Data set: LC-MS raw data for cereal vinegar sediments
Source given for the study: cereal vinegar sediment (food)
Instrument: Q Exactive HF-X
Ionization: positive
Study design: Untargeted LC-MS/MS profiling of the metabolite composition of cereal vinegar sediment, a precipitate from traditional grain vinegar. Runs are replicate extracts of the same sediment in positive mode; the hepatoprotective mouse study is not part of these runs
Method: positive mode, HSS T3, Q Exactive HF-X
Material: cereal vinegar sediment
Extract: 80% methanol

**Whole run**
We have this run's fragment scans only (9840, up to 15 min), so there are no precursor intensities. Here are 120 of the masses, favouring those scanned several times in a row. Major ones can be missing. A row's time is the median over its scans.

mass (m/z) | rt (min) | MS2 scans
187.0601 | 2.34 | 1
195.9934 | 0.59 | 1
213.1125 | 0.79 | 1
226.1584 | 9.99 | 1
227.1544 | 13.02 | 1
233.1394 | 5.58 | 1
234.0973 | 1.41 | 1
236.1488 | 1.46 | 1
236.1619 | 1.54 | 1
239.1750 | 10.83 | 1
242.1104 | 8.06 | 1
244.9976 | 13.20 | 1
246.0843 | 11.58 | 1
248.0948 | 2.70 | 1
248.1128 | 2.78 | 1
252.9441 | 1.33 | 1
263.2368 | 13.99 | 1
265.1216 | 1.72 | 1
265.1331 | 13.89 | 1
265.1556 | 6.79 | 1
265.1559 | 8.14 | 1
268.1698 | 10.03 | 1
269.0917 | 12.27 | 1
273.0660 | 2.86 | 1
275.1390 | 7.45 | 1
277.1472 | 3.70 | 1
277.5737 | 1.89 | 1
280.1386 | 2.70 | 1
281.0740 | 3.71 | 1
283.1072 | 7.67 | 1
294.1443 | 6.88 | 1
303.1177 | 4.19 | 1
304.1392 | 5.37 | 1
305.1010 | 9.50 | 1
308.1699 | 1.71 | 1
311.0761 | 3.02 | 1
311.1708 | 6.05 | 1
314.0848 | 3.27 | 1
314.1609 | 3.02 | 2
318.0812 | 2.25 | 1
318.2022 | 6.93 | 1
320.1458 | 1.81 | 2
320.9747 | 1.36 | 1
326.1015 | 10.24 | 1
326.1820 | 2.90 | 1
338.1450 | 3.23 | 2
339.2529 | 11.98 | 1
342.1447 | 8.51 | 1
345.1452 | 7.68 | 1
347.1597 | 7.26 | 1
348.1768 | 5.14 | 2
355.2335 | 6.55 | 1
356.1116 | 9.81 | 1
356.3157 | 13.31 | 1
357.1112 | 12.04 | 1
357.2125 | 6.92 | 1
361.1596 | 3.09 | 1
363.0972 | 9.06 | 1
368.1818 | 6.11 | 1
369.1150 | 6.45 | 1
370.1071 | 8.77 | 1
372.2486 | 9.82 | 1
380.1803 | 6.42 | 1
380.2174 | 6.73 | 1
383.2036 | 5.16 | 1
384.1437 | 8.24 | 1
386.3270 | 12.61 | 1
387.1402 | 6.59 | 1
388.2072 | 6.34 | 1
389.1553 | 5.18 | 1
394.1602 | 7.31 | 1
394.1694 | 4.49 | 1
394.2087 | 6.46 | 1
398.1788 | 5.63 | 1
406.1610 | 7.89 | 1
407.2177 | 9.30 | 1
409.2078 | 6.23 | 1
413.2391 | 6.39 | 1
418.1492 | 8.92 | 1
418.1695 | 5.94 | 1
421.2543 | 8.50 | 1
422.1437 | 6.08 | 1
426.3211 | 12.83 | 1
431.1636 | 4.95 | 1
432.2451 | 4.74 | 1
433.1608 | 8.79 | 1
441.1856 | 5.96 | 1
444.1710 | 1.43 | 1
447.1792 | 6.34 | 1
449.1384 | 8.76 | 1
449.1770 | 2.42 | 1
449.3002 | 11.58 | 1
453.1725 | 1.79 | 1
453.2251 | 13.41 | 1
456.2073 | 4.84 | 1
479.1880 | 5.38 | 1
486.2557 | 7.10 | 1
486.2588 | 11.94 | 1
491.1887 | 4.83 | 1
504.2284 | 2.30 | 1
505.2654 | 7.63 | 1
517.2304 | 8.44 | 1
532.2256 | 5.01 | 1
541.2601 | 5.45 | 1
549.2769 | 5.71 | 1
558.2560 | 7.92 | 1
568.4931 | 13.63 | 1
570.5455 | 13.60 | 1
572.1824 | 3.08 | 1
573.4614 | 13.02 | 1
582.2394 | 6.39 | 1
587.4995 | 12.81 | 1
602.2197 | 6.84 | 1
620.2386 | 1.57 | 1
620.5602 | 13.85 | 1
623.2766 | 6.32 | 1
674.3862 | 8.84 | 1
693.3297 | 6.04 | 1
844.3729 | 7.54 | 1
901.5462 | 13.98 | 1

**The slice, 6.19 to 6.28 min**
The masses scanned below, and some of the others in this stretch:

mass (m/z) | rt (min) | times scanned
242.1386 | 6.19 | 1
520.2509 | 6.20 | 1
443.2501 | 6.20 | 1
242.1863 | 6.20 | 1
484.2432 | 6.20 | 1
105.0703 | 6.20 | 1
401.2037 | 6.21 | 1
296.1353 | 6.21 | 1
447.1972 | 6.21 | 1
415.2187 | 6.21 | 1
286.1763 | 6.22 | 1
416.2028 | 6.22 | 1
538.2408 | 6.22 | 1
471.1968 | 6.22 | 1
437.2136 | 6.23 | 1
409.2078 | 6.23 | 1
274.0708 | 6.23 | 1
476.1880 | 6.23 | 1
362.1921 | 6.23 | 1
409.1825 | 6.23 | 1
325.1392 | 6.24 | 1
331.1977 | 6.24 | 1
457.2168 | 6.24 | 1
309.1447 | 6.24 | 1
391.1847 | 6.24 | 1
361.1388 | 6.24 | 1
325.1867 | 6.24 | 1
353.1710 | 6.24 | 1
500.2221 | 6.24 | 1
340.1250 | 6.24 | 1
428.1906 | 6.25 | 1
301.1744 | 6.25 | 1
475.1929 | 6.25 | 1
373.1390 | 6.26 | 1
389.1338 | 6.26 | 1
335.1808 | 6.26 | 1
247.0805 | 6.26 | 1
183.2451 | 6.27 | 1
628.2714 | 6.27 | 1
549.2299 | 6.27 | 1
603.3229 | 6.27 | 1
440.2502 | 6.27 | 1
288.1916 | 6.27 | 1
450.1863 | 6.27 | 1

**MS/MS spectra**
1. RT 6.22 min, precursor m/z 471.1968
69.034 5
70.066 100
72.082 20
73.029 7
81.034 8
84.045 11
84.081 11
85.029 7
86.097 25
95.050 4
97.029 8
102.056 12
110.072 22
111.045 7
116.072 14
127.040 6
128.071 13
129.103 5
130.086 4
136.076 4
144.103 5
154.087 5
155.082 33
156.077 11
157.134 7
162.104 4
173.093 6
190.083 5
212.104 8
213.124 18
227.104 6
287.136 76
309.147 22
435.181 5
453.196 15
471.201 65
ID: Neutral losses: C6H10O5 to 309.147. Small ions: 173.093 C7H13N2O3+, 157.134 C8H17N2O+, 156.077 C6H10N3O2+, 155.082 C7H11N2O2+, 144.103 C7H14NO2+, 128.071 C6H10NO2+, 127.040 C6H7O3+, 116.072 C5H10NO2+, 111.045 C6H7O2+, 110.072 C5H8N3+, 102.056 C4H8NO2+, 97.029 C5H5O2+, 86.097 C5H12N+, 85.029 C4H5O2+, 84.081 C5H10N+, 84.045 C4H6NO+, 81.034 C5H5O+, 73.029 C3H5O2+, 72.082 C4H10N+, 70.066 C4H8N+.

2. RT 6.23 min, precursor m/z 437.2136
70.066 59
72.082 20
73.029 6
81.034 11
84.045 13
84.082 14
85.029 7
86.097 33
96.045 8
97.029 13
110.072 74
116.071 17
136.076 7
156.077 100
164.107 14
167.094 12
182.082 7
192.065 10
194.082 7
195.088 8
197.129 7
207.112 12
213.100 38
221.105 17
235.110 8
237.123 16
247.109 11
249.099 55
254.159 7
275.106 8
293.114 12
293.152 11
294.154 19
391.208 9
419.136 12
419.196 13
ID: Small ions: 167.094 C7H11N4O+, 156.077 C6H10N3O2+, 136.076 C8H10NO+, 116.071 C5H10NO2+, 110.072 C5H8N3+, 97.029 C5H5O2+, 96.045 C5H6NO+, 86.097 C5H12N+, 85.029 C4H5O2+, 84.082 C5H10N+, 84.045 C4H6NO+, 81.034 C5H5O+, 73.029 C3H5O2+, 72.082 C4H10N+, 70.066 C4H8N+. Candidate ion formulas, none certain: C19H29N6O6+ 0.11.

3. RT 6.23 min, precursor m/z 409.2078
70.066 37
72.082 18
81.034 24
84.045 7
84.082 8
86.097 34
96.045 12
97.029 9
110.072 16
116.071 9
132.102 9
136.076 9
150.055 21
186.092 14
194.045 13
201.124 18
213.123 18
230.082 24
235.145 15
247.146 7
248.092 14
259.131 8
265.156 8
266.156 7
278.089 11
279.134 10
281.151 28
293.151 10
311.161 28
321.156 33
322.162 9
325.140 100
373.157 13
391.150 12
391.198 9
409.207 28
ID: Tentative composition C19H29N4O6+.
Peak formulas, by exact mass: 70.066 = C4H8N+; 72.082 = C4H10N+; 81.034 = C5H5O+; 84.045 = C4H6NO+; 84.082 = C5H10N+; 86.097 = C5H12N+; 96.045 = C5H6NO+; 97.029 = C5H5O2+; 110.072 = C5H8N3+; 116.071 = C5H10NO2+; 132.102 = C6H14NO2+; 136.076 = C8H10NO+; 150.055 = C8H8NO2+; 186.092 = C12H12NO+; 194.045 = C9H8NO4+; 201.124 = C9H17N2O3+; 230.082 = C13H12NO3+ (loss of C6H17N3O3); 235.145 = C13H19N2O2+ (loss of C6H10N2O4); 247.146 = C14H19N2O2+ (loss of C5H10N2O4); 248.092 = C13H14NO4+ (loss of C6H15N3O2); 265.156 = C14H21N2O3+ (loss of C5H8N2O3); 279.134 = C14H19N2O4+ (loss of C5H10N2O2); 281.151 = C14H21N2O4+ (loss of C5H8N2O2); 293.151 = C15H21N2O4+ (loss of C4H8N2O2); 311.161 = C15H23N2O5+ (loss of C4H6N2O); 325.140 = C15H21N2O6+ (loss of C4H8N2); 391.198 = C19H27N4O5+ (loss of H2O); 409.207 = C19H29N4O6+ (precursor)

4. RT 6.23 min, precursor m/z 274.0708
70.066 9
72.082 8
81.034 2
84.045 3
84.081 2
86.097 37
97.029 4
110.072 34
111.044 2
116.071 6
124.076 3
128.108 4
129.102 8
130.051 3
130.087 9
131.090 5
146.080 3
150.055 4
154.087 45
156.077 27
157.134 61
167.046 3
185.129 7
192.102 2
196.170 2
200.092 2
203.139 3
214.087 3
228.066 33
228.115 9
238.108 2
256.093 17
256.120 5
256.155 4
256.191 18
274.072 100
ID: Neutral losses: CH2O2 to 228.066. Small ions: 156.077 C6H10N3O2+, 154.087 C8H12NO2+, 150.055 C8H8NO2+, 130.087 C6H12NO2+, 130.051 C5H8NO3+, 124.076 C7H10NO+, 116.071 C5H10NO2+, 110.072 C5H8N3+, 97.029 C5H5O2+, 86.097 C5H12N+, 84.045 C4H6NO+, 72.082 C4H10N+, 70.066 C4H8N+.

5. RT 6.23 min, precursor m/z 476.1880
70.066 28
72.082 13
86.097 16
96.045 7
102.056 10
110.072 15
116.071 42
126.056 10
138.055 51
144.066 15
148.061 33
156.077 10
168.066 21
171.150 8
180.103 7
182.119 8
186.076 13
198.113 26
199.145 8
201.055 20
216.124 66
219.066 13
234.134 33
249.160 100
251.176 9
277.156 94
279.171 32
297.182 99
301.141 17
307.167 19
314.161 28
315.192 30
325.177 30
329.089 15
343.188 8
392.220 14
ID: Small ions: 171.150 C9H19N2O+, 156.077 C6H10N3O2+, 148.061 C5H10NO4+, 144.066 C6H10NO3+, 138.055 C7H8NO2+, 126.056 C6H8NO2+, 116.071 C5H10NO2+, 110.072 C5H8N3+, 102.056 C4H8NO2+, 96.045 C5H6NO+, 86.097 C5H12N+, 70.066 C4H8N+. Candidate ion formulas, none certain: C19H30N3O11+ 0.40.

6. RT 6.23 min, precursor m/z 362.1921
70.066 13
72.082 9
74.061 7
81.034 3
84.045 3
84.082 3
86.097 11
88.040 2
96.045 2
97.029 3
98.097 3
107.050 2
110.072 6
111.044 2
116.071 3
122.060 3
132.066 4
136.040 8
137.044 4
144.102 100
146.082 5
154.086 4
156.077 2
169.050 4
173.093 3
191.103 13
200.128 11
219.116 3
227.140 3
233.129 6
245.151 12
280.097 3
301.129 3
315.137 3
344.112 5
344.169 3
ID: Likely formula C15H27N3O7 ([M+H]+, ion C15H28N3O7+).
Peak formulas, by exact mass: 70.066 = C4H8N+; 72.082 = C4H10N+; 74.061 = C3H8NO+; 86.097 = C5H12N+; 110.072 = C5H8N3+; 136.040 = C7H6NO2+; 144.102 = C7H14NO2+; 146.082 = C6H12NO3+; 191.103 = C7H15N2O4+ (loss of C8H13NO3); 200.128 = C10H18NO3+ (loss of C5H10N2O4); 233.129 = C13H17N2O2+; 245.151 = C11H21N2O4+ (loss of C4H7NO3)

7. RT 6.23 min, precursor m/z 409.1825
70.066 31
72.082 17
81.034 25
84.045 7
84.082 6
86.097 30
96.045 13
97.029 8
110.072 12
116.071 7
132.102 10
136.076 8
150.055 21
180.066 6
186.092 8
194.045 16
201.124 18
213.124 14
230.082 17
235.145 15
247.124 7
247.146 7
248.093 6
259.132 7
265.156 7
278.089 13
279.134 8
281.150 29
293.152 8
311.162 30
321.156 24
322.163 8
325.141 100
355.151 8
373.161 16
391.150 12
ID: Small ions: 136.076 C8H10NO+, 132.102 C6H14NO2+, 116.071 C5H10NO2+, 110.072 C5H8N3+, 97.029 C5H5O2+, 96.045 C5H6NO+, 86.097 C5H12N+, 84.045 C4H6NO+, 81.034 C5H5O+.

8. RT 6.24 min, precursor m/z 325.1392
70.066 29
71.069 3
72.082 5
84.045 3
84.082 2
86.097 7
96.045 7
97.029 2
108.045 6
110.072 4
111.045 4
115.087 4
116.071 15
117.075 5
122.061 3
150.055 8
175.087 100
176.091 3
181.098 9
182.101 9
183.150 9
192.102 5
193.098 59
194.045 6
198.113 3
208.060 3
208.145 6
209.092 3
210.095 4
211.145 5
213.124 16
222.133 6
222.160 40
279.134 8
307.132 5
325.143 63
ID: Tentative composition C15H21N2O6+.
Peak formulas, by exact mass: 70.066 = C4H8N+; 72.082 = C4H10N+; 86.097 = C5H12N+; 96.045 = C5H6NO+; 108.045 = C6H6NO+; 115.087 = C5H11N2O+; 116.071 = C5H10NO2+; 150.055 = C8H8NO2+ (loss of C7H13NO4); 175.087 = C10H11N2O+ (loss of C5H10O5); 181.098 = C9H13N2O2+ (loss of C6H8O4); 192.102 = C11H14NO2+ (loss of C4H7NO4); 193.098 = C10H13N2O2+ (loss of C5H8O4); 194.045 = C9H8NO4+ (loss of C6H13NO2); 211.145 = C11H19N2O2+ (loss of C4H2O4); 213.124 = C10H17N2O3+ (loss of C5H4O3); 279.134 = C14H19N2O4+ (loss of CH2O2); 325.143 = C15H21N2O6+ (precursor)

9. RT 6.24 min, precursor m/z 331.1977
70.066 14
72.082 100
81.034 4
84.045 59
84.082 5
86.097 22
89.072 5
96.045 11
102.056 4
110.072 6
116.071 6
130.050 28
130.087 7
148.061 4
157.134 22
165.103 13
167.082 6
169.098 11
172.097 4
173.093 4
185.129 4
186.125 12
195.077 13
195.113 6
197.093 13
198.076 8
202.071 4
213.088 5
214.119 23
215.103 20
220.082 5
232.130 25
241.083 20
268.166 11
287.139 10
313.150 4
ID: Small ions: 169.098 C8H13N2O2+, 167.082 C8H11N2O2+, 165.103 C9H13N2O+, 157.134 C8H17N2O+, 130.087 C6H12NO2+, 130.050 C5H8NO3+, 116.071 C5H10NO2+, 110.072 C5H8N3+, 96.045 C5H6NO+, 89.072 C3H9N2O+, 86.097 C5H12N+, 84.045 C4H6NO+, 72.082 C4H10N+, 70.066 C4H8N+. Candidate ion formulas, none certain: C14H27N4O5+ 0.25.

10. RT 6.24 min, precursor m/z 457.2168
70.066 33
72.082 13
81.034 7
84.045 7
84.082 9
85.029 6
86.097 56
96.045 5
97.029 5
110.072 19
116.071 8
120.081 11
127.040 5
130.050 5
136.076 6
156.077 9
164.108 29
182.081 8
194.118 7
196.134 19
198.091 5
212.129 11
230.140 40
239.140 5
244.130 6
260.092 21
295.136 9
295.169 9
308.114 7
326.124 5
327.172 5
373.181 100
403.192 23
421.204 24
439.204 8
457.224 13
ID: Tentative composition C21H33N2O9+.
Structure candidates for C21H32N2O9 [M+H]+, most likely first: 10% CCC(C)C(NC1(CO)OCC(O)C(O)C1O)C(=O)NC(Cc1ccc(O)cc1)C(=O)O; 90% not listed
Peak formulas, by exact mass: 70.066 = C4H8N+; 72.082 = C4H10N+; 81.034 = C5H5O+; 84.045 = C4H6NO+; 84.082 = C5H10N+; 85.029 = C4H5O2+; 86.097 = C5H12N+; 96.045 = C5H6NO+; 97.029 = C5H5O2+; 116.071 = C5H10NO2+; 120.081 = C8H10N+; 127.040 = C6H7O3+; 130.050 = C5H8NO3+; 136.076 = C8H10NO+; 164.108 = C10H14NO+; 194.118 = C11H16NO2+; 196.134 = C11H18NO2+; 212.129 = C11H18NO3+; 230.140 = C11H20NO4+; 239.140 = C12H19N2O3+; 308.114 = C15H18NO6+ (loss of C6H15NO3); 326.124 = C15H20NO7+ (loss of C6H13NO2); 327.172 = C19H23N2O3+; 457.224 = C21H33N2O9+ (precursor)

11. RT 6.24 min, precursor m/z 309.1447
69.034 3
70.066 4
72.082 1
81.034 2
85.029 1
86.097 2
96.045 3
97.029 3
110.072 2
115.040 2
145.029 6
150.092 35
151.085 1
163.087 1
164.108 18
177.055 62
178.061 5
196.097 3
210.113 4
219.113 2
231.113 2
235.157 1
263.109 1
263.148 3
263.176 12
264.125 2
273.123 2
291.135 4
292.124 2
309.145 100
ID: Ion formula C15H21N2O5+; adduct and structure open.
Peak formulas, by exact mass: 69.034 = C4H5O+; 70.066 = C4H8N+; 96.045 = C5H6NO+; 97.029 = C5H5O2+; 145.029 = C9H5O2+ (loss of C6H16N2O3); 150.092 = C9H12NO+ (loss of C6H9NO4); 164.108 = C10H14NO+ (loss of C5H7NO4); 177.055 = C10H9O3+ (loss of C5H12N2O2); 196.097 = C10H14NO3+ (loss of C5H7NO2); 210.113 = C11H16NO3+ (loss of C4H5NO2); 291.135 = C15H19N2O4+ (loss of H2O); 309.145 = C15H21N2O5+ (precursor)

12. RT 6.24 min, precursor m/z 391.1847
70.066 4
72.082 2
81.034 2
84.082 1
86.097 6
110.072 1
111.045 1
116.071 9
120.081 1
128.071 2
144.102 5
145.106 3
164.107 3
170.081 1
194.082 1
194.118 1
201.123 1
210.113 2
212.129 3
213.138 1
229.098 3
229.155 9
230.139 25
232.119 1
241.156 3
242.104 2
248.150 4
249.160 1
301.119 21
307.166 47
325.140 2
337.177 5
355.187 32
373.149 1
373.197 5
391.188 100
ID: Small ions: 144.102 C7H14NO2+, 116.071 C5H10NO2+, 86.097 C5H12N+, 70.066 C4H8N+.

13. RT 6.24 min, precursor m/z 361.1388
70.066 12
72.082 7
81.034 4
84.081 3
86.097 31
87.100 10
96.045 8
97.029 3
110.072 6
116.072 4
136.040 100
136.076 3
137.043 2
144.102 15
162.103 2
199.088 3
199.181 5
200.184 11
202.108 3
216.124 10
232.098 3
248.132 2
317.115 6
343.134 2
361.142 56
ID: Tentative composition C18H21N2O6+.
Peak formulas, by exact mass: 70.066 = C4H8N+; 72.082 = C4H10N+; 86.097 = C5H12N+; 96.045 = C5H6NO+; 116.072 = C5H10NO2+; 136.040 = C7H6NO2+; 144.102 = C7H14NO2+; 317.115 = C16H17N2O5+ (loss of C2H4O); 361.142 = C18H21N2O6+ (precursor)

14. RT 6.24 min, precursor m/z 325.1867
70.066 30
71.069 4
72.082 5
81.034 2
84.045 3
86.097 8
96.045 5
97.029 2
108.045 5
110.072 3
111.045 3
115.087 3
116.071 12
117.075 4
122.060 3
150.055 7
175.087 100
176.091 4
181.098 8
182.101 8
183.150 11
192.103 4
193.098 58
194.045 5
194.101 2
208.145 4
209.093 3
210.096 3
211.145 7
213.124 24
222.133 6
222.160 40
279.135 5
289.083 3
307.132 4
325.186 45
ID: Tentative composition C15H25N4O4+.
Peak formulas, by exact mass: 70.066 = C4H8N+; 72.082 = C4H10N+; 86.097 = C5H12N+; 96.045 = C5H6NO+; 108.045 = C6H6NO+; 116.071 = C5H10NO2+; 150.055 = C8H8NO2+ (loss of C7H17N3O2); 175.087 = C10H11N2O+ (loss of C5H14N2O3); 181.098 = C9H13N2O2+ (loss of C6H12N2O2); 183.150 = C10H19N2O+ (loss of C5H6N2O3); 193.098 = C10H13N2O2+ (loss of C5H12N2O2); 194.045 = C9H8NO4+ (loss of C6H17N3); 208.145 = C11H18N3O+ (loss of C4H7NO3); 211.145 = C11H19N2O2+ (loss of C4H6N2O2); 213.124 = C10H17N2O3+ (loss of C5H8N2O); 222.160 = C12H20N3O+ (loss of C3H5NO3); 279.135 = C14H19N2O4+ (loss of CH6N2); 325.186 = C15H25N4O4+ (precursor)

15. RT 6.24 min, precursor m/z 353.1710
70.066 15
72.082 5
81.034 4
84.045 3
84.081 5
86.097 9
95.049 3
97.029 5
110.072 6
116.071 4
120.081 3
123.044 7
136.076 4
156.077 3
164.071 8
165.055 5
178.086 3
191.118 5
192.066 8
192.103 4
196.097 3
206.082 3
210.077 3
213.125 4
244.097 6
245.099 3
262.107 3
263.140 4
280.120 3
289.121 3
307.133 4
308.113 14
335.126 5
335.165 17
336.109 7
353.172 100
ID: Likely formula C17H24N2O6 ([M+H]+, ion C17H25N2O6+). This scan alone may not settle the call.
Peak formulas, by exact mass: 70.066 = C4H8N+; 72.082 = C4H10N+; 81.034 = C5H5O+; 84.045 = C4H6NO+; 84.081 = C5H10N+; 86.097 = C5H12N+; 95.049 = C6H7O+; 97.029 = C5H5O2+; 116.071 = C5H10NO2+; 120.081 = C8H10N+; 123.044 = C7H7O2+; 136.076 = C8H10NO+; 164.071 = C9H10NO2+ (loss of C8H15NO4); 165.055 = C9H9O3+ (loss of C8H16N2O3); 191.118 = C11H15N2O+ (loss of C6H10O5); 192.066 = C10H10NO3+ (loss of C7H15NO3); 192.103 = C11H14NO2+ (loss of C6H11NO4); 196.097 = C10H14NO3+ (loss of C7H11NO3); 206.082 = C11H12NO3+ (loss of C6H13NO3); 210.077 = C10H12NO4+ (loss of C7H13NO2); 213.125 = C10H17N2O3+ (loss of C7H8O3); 244.097 = C14H14NO3+; 263.140 = C14H19N2O3+ (loss of C3H6O3); 280.120 = C14H18NO5+ (loss of C3H7NO); 289.121 = C15H17N2O4+; 353.172 = C17H25N2O6+ (precursor)

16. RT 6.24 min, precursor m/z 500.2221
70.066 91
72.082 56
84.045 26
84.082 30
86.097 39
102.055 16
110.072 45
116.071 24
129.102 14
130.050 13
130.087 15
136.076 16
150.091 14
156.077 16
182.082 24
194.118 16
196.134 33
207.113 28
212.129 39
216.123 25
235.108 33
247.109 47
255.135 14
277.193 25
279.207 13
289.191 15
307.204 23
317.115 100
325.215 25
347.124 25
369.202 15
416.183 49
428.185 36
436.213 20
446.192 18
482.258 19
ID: Neutral losses: 3 H2O to 446.192. Small ions: 156.077 C6H10N3O2+, 136.076 C8H10NO+, 130.087 C6H12NO2+, 130.050 C5H8NO3+, 116.071 C5H10NO2+, 110.072 C5H8N3+, 102.055 C4H8NO2+, 86.097 C5H12N+, 84.082 C5H10N+, 84.045 C4H6NO+, 72.082 C4H10N+, 70.066 C4H8N+.

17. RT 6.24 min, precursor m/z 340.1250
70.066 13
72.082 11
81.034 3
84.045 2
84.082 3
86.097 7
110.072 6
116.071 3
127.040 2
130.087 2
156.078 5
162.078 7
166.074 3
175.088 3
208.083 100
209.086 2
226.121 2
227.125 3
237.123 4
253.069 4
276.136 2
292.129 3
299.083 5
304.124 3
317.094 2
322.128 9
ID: Neutral losses: C5H8O4 to 208.083. Candidate ion formulas, none certain: C13H18N5O6+ 0.83. Top candidate: [M+H]+ of C13H17N5O6. Under C13H18N5O6+: fragment formulas: 162.078 C7H8N5+, 156.078 C6H10N3O2+, 110.072 C5H8N3+, 86.097 C5H12N+, 72.082 C4H10N+, 70.066 C4H8N+.

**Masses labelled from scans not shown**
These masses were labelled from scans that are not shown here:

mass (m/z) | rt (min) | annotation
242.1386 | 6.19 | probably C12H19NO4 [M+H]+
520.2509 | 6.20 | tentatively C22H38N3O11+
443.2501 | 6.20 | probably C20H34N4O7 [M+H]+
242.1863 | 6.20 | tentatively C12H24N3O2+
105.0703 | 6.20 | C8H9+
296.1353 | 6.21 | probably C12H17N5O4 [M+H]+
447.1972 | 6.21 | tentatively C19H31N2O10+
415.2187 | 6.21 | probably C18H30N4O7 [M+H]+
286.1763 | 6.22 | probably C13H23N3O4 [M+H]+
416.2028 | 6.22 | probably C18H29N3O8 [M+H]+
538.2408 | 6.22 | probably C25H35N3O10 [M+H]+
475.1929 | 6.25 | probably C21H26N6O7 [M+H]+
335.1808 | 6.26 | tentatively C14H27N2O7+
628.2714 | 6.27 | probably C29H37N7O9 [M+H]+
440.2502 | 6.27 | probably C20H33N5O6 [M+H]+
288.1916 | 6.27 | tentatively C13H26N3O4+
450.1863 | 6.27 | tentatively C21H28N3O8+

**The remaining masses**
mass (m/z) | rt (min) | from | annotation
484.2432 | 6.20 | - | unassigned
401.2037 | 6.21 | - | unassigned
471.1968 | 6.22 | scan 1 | unassigned
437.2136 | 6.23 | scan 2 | unassigned
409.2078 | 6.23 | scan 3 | tentatively C19H29N4O6+
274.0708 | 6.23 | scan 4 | unassigned
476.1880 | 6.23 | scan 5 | unassigned
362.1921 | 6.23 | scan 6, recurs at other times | probably C15H27N3O7 [M+H]+ (perhaps background, or a peak's tail)
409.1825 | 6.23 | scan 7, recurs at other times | unassigned (perhaps background, or a peak's tail)
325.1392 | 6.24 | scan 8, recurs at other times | tentatively C15H21N2O6+ (perhaps background, or a peak's tail)
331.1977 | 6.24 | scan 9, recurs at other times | unassigned (perhaps background, or a peak's tail)
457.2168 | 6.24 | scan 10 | tentatively C21H33N2O9+
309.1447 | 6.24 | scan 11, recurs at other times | C15H21N2O5+ (perhaps background, or a peak's tail)
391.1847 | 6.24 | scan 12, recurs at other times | unassigned (perhaps background, or a peak's tail)
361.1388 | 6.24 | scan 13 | tentatively C18H21N2O6+
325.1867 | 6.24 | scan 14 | tentatively C15H25N4O4+
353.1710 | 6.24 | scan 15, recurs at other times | probably C17H24N2O6 [M+H]+ (perhaps background, or a peak's tail)
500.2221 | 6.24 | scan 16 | unassigned
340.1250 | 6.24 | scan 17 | unassigned
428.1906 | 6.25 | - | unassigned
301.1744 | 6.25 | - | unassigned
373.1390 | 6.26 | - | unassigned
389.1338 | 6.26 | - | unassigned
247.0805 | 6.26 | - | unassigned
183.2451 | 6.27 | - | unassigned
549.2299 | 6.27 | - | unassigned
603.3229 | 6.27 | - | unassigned